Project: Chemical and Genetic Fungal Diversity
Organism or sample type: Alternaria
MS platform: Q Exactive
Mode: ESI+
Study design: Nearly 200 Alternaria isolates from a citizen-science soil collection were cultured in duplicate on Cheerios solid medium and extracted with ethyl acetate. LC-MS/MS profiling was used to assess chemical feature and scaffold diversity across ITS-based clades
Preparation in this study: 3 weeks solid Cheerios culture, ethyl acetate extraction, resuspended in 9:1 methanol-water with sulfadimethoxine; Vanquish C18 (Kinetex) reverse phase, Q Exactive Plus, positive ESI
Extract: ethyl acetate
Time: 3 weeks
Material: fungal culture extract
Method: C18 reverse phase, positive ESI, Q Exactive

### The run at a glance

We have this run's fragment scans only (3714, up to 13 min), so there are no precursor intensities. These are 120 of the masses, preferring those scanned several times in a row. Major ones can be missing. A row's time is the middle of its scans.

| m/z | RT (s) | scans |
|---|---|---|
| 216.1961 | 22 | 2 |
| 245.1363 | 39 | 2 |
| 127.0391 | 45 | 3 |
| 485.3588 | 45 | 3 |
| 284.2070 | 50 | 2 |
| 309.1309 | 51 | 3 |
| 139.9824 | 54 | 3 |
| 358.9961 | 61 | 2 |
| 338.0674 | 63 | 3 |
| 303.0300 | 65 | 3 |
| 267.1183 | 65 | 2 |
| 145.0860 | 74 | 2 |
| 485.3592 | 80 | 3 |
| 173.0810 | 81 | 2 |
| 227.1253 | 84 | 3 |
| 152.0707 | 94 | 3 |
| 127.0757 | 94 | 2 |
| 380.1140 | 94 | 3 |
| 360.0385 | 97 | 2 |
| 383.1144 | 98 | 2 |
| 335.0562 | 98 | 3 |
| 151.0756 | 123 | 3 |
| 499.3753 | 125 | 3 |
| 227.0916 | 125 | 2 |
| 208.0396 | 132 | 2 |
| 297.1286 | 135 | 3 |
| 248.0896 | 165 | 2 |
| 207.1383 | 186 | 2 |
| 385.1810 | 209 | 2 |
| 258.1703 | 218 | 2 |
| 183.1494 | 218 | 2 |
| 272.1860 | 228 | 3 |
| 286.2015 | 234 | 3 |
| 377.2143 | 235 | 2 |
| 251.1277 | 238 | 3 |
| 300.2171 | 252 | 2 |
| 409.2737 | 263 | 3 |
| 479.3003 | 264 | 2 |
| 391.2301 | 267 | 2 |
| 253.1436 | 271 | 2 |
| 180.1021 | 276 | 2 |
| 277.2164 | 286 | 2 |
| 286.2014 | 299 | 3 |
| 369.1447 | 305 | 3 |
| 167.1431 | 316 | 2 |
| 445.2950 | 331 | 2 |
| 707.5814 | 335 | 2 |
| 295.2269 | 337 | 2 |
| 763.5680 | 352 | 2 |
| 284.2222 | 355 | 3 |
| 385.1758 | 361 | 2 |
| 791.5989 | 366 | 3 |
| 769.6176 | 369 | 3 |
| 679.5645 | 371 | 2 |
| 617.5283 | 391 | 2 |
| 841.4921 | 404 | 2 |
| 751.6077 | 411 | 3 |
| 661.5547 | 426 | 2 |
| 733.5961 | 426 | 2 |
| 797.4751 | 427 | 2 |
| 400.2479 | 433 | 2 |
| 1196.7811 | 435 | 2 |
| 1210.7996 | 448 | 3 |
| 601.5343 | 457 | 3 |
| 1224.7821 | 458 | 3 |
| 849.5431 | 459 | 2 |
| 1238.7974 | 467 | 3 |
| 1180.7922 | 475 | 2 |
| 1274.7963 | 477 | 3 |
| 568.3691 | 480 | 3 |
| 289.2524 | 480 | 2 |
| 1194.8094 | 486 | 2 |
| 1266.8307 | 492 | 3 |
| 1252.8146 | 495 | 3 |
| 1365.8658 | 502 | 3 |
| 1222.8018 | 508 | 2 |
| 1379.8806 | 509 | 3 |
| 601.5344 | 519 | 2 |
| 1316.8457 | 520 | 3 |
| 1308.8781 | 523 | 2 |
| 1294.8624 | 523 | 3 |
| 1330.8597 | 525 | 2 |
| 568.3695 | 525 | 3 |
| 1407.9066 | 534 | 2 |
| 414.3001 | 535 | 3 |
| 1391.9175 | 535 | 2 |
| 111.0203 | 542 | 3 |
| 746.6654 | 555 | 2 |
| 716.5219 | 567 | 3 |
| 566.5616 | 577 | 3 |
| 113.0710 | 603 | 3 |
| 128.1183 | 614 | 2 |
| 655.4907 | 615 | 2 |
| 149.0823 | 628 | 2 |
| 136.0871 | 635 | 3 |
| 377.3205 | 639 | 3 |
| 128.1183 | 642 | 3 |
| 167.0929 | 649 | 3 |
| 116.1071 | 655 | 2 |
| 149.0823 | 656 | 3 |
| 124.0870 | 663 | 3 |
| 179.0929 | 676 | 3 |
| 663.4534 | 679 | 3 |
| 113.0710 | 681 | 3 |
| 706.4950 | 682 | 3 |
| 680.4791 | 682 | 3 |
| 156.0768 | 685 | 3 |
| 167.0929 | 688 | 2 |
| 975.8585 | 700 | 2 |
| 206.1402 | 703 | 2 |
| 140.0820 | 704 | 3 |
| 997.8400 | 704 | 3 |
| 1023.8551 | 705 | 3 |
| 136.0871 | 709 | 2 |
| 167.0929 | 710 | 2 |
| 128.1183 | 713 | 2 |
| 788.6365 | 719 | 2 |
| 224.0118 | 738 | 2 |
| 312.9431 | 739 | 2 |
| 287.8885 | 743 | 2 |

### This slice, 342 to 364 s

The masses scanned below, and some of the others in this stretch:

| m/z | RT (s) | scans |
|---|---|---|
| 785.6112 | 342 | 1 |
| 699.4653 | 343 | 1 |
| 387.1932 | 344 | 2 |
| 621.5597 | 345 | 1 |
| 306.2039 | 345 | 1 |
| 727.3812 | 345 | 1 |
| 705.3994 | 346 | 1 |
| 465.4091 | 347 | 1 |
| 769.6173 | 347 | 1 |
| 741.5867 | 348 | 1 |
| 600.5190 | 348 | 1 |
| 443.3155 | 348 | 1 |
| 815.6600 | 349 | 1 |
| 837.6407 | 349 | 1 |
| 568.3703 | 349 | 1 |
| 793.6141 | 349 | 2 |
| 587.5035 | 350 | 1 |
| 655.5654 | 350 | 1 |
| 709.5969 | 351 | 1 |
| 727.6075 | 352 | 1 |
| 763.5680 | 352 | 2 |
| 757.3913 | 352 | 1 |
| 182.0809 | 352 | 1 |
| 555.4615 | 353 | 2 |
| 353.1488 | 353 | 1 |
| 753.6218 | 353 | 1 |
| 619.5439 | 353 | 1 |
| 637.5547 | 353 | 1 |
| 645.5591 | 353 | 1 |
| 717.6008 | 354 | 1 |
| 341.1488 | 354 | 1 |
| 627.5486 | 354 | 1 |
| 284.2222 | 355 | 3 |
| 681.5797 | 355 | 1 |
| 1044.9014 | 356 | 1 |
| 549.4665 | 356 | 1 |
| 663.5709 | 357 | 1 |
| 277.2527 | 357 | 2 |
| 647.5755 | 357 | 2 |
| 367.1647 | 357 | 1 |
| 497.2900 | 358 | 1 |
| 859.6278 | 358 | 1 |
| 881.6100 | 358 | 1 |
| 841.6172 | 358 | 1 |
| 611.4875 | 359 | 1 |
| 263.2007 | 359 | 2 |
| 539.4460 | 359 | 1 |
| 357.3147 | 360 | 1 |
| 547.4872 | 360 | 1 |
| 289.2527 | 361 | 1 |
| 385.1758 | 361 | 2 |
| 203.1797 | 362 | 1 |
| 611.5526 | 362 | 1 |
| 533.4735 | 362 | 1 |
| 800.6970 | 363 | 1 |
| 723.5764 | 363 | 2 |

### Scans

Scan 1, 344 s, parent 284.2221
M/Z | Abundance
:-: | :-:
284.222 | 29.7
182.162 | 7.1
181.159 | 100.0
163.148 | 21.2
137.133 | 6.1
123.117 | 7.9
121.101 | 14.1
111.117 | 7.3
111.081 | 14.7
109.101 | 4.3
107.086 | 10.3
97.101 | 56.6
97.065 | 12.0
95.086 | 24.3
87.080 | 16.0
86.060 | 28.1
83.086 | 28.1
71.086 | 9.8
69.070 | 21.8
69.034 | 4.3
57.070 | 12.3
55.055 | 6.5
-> Fragments: 181.159 C12H21O+, 97.101 C7H13+. Ion formula C16H30NO3+; adduct and structure open.

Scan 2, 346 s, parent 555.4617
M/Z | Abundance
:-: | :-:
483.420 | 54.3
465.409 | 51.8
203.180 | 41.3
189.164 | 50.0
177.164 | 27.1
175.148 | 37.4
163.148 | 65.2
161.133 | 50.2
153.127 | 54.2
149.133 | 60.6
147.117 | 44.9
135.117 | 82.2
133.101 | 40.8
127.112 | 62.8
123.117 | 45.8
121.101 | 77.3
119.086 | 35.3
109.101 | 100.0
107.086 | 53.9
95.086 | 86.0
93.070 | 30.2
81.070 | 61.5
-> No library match. Formula candidates: C33H63O6+, score 0.88. The first would be C33H62O6 as [M+H]+. Under C33H63O6+: peaks explained: 163.148 C12H19+, 109.101 C8H13+, 95.086 C7H11+.

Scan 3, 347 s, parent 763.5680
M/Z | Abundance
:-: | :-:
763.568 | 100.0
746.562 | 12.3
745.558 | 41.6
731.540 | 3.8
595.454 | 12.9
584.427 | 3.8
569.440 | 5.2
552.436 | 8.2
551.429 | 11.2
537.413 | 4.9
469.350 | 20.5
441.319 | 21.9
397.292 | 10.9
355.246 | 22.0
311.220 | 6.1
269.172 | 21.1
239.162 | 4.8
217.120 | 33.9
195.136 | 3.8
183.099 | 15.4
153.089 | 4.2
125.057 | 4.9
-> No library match. No confident formula. Losses from the precursor: H2O to 745.558.

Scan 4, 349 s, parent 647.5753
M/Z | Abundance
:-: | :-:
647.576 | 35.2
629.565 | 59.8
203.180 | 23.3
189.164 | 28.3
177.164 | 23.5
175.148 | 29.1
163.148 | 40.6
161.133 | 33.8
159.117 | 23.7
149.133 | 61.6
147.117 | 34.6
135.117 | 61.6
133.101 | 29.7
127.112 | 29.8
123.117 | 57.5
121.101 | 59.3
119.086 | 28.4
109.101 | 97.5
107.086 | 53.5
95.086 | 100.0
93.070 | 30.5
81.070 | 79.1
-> Fragments: 109.101 C8H13+, 95.086 C7H11+, 81.070 C6H9+. Formula only (level 4): ion C45H75O2+; adduct uncertain.

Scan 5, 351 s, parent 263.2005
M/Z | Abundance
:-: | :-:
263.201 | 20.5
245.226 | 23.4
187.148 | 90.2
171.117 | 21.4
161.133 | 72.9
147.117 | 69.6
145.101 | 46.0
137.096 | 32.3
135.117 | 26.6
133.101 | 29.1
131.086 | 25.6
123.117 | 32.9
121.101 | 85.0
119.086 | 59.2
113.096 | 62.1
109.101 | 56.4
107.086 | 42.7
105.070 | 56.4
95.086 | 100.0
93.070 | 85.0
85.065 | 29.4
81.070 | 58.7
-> Peaks explained: 187.148 C14H19+, 161.133 C12H17+, 119.086 C9H11+, 113.096 C7H13O+, 95.086 C7H11+, 93.070 C7H9+. Ion formula C17H27O2+; adduct and structure open.

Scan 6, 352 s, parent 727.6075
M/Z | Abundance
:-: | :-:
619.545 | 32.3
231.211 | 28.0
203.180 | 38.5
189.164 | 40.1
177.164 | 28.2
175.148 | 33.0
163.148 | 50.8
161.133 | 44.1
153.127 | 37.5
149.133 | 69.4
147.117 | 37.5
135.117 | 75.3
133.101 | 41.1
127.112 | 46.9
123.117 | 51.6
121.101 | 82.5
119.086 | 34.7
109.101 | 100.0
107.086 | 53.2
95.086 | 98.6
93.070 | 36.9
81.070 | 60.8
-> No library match. Formula candidates: C43H83O8+, score 0.83. The first would be C43H82O8 as [M+H]+. Small ions: 149.133 C11H17+, 109.101 C8H13+, 107.086 C8H11+, 95.086 C7H11+, 81.070 C6H9+.

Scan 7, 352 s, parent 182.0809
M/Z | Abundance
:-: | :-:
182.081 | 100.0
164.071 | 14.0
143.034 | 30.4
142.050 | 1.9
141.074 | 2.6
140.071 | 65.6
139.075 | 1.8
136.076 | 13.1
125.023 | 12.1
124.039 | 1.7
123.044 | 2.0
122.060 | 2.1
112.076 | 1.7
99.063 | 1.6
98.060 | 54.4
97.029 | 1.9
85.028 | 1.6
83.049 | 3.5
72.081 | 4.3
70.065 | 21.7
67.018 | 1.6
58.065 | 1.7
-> Peaks explained: 140.071 C7H10NO2+, 98.060 C5H8NO+. Ion formula C9H12NO3+; adduct and structure open.

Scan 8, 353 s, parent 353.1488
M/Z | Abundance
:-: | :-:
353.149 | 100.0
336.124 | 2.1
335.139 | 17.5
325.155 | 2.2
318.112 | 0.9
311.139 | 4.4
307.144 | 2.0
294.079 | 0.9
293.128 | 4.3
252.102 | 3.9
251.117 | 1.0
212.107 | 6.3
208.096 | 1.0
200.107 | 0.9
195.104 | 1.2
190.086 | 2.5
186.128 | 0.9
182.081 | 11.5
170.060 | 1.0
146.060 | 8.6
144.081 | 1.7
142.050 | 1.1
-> Peaks explained: 335.139 C20H19N2O3+, 311.139 C18H19N2O3+, 293.128 C18H17N2O2+, 212.107 C14H14NO+, 182.081 C9H12NO3+, 146.060 C9H8NO+. Likely formula C20H20N2O4 ([M+H]+, ion C20H21N2O4+).
Chance of each structure for C20H20N2O4 [M+H]+: 13% CC(=O)C1=C(O)C2C3C4C(=O)Nc5cccc(c54)CC3C(C)(C)N2C1=O (in silico); 87% not listed

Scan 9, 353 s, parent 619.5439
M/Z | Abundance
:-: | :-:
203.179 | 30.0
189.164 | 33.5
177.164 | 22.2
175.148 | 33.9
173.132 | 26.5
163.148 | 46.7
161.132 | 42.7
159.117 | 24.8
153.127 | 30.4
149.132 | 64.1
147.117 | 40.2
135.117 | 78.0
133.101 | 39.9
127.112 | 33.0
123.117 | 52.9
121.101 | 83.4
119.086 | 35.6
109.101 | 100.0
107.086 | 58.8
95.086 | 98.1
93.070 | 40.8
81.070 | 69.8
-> Tentative composition C38H71N2O4+. Another ion of the same compound would help confirm this.

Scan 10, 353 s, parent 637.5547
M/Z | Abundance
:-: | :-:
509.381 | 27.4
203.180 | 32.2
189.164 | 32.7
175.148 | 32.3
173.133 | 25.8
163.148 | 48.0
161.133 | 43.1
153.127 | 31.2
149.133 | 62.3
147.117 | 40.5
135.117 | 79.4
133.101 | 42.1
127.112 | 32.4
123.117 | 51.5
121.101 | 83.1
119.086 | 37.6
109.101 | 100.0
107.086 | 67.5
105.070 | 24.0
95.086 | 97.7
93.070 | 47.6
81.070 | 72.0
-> Best formula C43H72O3 as [M+H]+; not identified further.

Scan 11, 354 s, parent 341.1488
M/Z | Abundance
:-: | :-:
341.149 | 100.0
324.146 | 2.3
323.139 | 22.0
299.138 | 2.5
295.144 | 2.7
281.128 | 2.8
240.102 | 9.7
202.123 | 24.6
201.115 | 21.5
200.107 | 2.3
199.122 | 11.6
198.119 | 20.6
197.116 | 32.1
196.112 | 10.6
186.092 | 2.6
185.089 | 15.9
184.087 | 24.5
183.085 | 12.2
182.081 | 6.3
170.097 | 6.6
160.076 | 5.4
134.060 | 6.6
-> Ion formula C19H21N2O4+; adduct and structure open. Possibly formed in the source.

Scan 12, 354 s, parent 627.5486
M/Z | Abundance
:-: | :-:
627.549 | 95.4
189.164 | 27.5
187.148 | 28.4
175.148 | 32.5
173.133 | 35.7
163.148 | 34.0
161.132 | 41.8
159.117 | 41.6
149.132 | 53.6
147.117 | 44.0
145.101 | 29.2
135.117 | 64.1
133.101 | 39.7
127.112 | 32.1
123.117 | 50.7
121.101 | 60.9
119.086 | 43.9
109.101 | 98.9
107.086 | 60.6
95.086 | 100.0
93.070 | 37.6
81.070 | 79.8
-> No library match. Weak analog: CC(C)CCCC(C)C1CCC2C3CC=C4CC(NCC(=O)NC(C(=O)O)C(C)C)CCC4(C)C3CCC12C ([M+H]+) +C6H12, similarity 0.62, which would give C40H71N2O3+. Formula candidates: C45H71O+, score 0.18. Small ions: 149.132 C11H17+, 109.101 C8H13+, 107.086 C8H11+, 95.086 C7H11+, 81.070 C6H9+.

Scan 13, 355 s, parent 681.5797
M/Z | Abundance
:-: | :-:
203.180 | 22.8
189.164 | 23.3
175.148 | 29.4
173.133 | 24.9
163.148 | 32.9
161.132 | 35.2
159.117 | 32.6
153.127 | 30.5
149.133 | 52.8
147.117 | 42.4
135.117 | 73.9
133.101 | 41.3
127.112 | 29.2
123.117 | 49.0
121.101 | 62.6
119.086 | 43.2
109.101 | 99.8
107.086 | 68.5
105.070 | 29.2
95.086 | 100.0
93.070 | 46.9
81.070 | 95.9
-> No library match. Formula candidates: C45H77O4+, score 0.32. Small ions: 149.133 C11H17+, 109.101 C8H13+, 107.086 C8H11+, 95.086 C7H11+, 81.070 C6H9+.

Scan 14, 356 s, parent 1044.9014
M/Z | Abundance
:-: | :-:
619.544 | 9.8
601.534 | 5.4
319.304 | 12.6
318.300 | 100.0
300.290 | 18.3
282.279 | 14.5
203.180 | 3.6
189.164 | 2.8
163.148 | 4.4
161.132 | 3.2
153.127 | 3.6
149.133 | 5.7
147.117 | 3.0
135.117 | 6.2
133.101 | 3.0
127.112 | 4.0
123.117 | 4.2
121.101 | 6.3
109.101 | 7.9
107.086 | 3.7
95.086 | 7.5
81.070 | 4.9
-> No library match. No confident formula. Small ions: 149.133 C11H17+, 109.101 C8H13+, 95.086 C7H11+.

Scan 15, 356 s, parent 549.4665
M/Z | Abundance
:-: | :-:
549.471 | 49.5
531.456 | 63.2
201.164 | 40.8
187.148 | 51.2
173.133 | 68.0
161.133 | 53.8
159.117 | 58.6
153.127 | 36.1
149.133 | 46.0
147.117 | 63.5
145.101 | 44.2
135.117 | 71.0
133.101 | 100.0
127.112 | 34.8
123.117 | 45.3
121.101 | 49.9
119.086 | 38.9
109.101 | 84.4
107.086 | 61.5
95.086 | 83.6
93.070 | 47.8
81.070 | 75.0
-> Assigned product ions: 109.101 C8H13+, 95.086 C7H11+, 81.070 C6H9+. Level 4: C38H61O2+.

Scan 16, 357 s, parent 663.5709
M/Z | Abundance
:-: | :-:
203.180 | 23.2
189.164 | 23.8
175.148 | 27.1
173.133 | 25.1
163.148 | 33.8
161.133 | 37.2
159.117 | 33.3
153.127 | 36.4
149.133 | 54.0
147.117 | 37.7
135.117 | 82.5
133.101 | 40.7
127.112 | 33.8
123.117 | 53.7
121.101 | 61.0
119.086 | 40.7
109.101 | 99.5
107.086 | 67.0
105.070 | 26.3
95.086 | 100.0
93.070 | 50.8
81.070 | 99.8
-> Peaks explained: 109.101 C8H13+, 95.086 C7H11+, 81.070 C6H9+. Tentative composition C45H75O3+.

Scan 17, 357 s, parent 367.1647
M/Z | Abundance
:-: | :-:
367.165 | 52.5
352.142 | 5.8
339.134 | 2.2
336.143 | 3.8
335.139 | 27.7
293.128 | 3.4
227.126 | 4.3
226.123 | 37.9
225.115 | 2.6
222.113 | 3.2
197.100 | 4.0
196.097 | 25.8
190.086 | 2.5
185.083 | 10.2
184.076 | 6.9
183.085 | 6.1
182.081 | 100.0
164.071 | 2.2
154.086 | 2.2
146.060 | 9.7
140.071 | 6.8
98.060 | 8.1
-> Assigned product ions: 226.123 C15H16NO+, 182.081 C9H12NO3+. Likely formula C21H22N2O4 ([M+H]+, ion C21H23N2O4+).
Chance of each structure for C21H22N2O4 [M+H]+: 15% Speradine a, CC(=O)C1=C(O)C2C3C4C(=O)N(C)c5cccc(c54)CC3C(C)(C)N2C1=O; 85% not listed

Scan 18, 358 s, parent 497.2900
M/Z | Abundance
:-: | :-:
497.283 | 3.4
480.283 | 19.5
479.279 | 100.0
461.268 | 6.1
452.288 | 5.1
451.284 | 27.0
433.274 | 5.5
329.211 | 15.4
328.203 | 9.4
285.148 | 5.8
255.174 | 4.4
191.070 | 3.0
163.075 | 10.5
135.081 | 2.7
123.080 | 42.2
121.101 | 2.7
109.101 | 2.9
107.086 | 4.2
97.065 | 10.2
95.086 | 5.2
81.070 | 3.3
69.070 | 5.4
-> Peaks explained: 479.279 C30H39O5+, 451.284 C29H39O4+, 123.080 C8H11O+. Ion formula C30H41O6+; adduct and structure open.

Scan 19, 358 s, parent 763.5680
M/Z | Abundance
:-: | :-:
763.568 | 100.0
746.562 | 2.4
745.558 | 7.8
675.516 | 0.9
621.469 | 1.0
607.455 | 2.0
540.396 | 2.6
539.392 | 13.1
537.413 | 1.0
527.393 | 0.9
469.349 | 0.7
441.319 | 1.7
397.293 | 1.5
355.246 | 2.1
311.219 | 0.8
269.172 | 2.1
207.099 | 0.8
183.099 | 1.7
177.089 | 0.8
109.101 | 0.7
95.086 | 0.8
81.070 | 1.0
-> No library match. No confident formula. Losses from the precursor: H2O to 745.558. Small ions: 109.101 C8H13+, 95.086 C7H11+, 81.070 C6H9+.

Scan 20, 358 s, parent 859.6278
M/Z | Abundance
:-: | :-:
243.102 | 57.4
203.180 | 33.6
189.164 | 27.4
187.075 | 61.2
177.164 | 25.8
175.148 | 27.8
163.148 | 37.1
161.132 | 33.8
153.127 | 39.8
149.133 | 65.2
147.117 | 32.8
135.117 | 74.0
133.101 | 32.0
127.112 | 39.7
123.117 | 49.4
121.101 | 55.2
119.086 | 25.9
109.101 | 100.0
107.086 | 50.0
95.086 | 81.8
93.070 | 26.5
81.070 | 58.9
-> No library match. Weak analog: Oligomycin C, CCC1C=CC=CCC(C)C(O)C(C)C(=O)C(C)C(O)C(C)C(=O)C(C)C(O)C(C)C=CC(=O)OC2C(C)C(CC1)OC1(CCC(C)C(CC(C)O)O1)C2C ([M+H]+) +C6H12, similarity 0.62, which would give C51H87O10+. No confident formula. Small ions: 149.133 C11H17+, 109.101 C8H13+, 107.086 C8H11+, 95.086 C7H11+, 81.070 C6H9+.

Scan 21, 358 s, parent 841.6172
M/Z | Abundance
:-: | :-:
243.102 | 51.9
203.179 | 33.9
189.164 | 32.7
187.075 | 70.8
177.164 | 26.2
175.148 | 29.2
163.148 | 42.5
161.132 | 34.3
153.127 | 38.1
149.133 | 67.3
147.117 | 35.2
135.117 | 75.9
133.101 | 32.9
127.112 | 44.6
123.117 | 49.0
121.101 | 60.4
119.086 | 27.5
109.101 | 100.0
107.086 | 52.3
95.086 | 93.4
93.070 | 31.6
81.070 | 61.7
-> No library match. No confident formula. Small ions: 149.133 C11H17+, 109.101 C8H13+, 107.086 C8H11+, 95.086 C7H11+, 81.070 C6H9+.

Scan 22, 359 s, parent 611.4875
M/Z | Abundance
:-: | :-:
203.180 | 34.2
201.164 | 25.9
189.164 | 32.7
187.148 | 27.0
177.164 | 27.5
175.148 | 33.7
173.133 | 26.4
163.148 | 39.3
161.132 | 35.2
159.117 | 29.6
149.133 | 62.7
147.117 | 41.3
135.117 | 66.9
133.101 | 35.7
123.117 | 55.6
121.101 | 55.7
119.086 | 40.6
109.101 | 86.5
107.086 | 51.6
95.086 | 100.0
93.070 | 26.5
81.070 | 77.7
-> Tentative composition C36H67O7+. Another ion of the same compound would help confirm this.

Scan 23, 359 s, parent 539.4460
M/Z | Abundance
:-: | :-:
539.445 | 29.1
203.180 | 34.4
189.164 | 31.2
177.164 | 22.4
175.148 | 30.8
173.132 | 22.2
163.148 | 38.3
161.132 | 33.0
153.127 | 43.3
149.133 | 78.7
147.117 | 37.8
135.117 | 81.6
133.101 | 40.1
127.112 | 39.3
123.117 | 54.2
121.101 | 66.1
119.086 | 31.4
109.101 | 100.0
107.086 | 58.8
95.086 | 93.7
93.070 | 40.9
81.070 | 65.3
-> Assigned product ions: 149.133 C11H17+, 109.101 C8H13+, 95.086 C7H11+, 81.070 C6H9+. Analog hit: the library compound | C=C(C)C1CCC2(COC(C)=O)CCC3(C)C(CCC4C5(C)CCC(=O)C(C)(C)C5CCC43C)C12 | [M+H]+ | delta +56.0626 | +C4H8. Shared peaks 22, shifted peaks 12. Formula C36H58O3, [M+H]+. The scaffold is a hypothesis.

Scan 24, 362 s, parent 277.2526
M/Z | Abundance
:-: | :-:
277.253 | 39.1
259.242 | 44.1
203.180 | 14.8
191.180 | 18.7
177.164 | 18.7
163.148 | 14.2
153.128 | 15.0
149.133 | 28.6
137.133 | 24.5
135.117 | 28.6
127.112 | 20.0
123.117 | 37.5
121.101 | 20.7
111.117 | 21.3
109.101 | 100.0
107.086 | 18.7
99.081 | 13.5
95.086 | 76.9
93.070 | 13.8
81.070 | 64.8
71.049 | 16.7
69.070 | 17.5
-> Fragments: 109.101 C8H13+, 95.086 C7H11+. Ion formula C19H33O+; adduct and structure open.

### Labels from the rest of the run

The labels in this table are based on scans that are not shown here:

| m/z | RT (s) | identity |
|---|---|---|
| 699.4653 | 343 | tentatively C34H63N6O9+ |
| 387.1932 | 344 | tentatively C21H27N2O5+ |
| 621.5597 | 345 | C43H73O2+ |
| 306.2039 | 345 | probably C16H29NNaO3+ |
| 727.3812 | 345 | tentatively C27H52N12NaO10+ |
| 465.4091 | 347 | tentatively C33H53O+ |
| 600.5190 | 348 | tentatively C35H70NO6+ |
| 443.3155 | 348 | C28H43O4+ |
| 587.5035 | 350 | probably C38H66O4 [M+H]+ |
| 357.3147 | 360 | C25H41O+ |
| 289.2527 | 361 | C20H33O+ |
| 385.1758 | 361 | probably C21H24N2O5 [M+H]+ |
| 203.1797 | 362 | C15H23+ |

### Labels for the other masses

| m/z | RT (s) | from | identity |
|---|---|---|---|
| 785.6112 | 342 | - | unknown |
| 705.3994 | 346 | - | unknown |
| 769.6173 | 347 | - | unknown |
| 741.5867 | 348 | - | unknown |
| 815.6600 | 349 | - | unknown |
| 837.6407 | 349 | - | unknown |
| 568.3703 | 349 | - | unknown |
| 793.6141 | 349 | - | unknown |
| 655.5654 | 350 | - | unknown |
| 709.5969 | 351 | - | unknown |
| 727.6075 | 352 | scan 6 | unknown |
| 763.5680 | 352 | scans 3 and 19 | unknown |
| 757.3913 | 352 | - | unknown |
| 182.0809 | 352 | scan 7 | C9H12NO3+ |
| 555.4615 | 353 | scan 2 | unknown |
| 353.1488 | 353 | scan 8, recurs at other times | probably C20H20N2O4 [M+H]+ (perhaps background, or a peak's tail) |
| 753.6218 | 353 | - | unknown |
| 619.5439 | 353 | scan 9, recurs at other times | tentatively C38H71N2O4+ (perhaps background, or a peak's tail) |
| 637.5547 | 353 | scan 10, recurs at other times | probably C43H72O3 [M+H]+ (perhaps background, or a peak's tail) |
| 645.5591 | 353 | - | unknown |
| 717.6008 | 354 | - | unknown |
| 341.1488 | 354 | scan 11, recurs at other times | probably C19H21N2O4+ (perhaps background, or a peak's tail) |
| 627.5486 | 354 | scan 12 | unknown |
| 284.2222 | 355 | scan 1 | C16H30NO3+ |
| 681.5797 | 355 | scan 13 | unknown |
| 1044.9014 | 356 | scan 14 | unknown |
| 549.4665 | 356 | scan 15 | C38H61O2+ |
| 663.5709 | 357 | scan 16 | tentatively C45H75O3+ |
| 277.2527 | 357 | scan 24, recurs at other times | C19H33O+ (perhaps background, or a peak's tail) |
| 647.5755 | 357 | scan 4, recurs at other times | C45H75O2+ (perhaps background, or a peak's tail) |
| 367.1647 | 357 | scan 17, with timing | probably [M+H-H2O]+ of the molecule that gives 385.1758 (C21H24N2O5) |
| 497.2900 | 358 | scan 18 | C30H41O6+ |
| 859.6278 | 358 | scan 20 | unknown |
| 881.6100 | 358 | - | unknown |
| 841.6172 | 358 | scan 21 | unknown |
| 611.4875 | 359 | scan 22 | tentatively C36H67O7+ |
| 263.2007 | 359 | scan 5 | C17H27O2+ |
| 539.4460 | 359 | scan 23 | probably C36H58O3 [M+H]+ |
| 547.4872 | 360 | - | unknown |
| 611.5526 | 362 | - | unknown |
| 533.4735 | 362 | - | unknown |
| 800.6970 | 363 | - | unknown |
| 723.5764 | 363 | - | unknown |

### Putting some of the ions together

- At 361 s, 2 masses probably come from one molecule, C21H24N2O5: 385.1758 [M+H]+ and 367.1647 [M+H-H2O]+.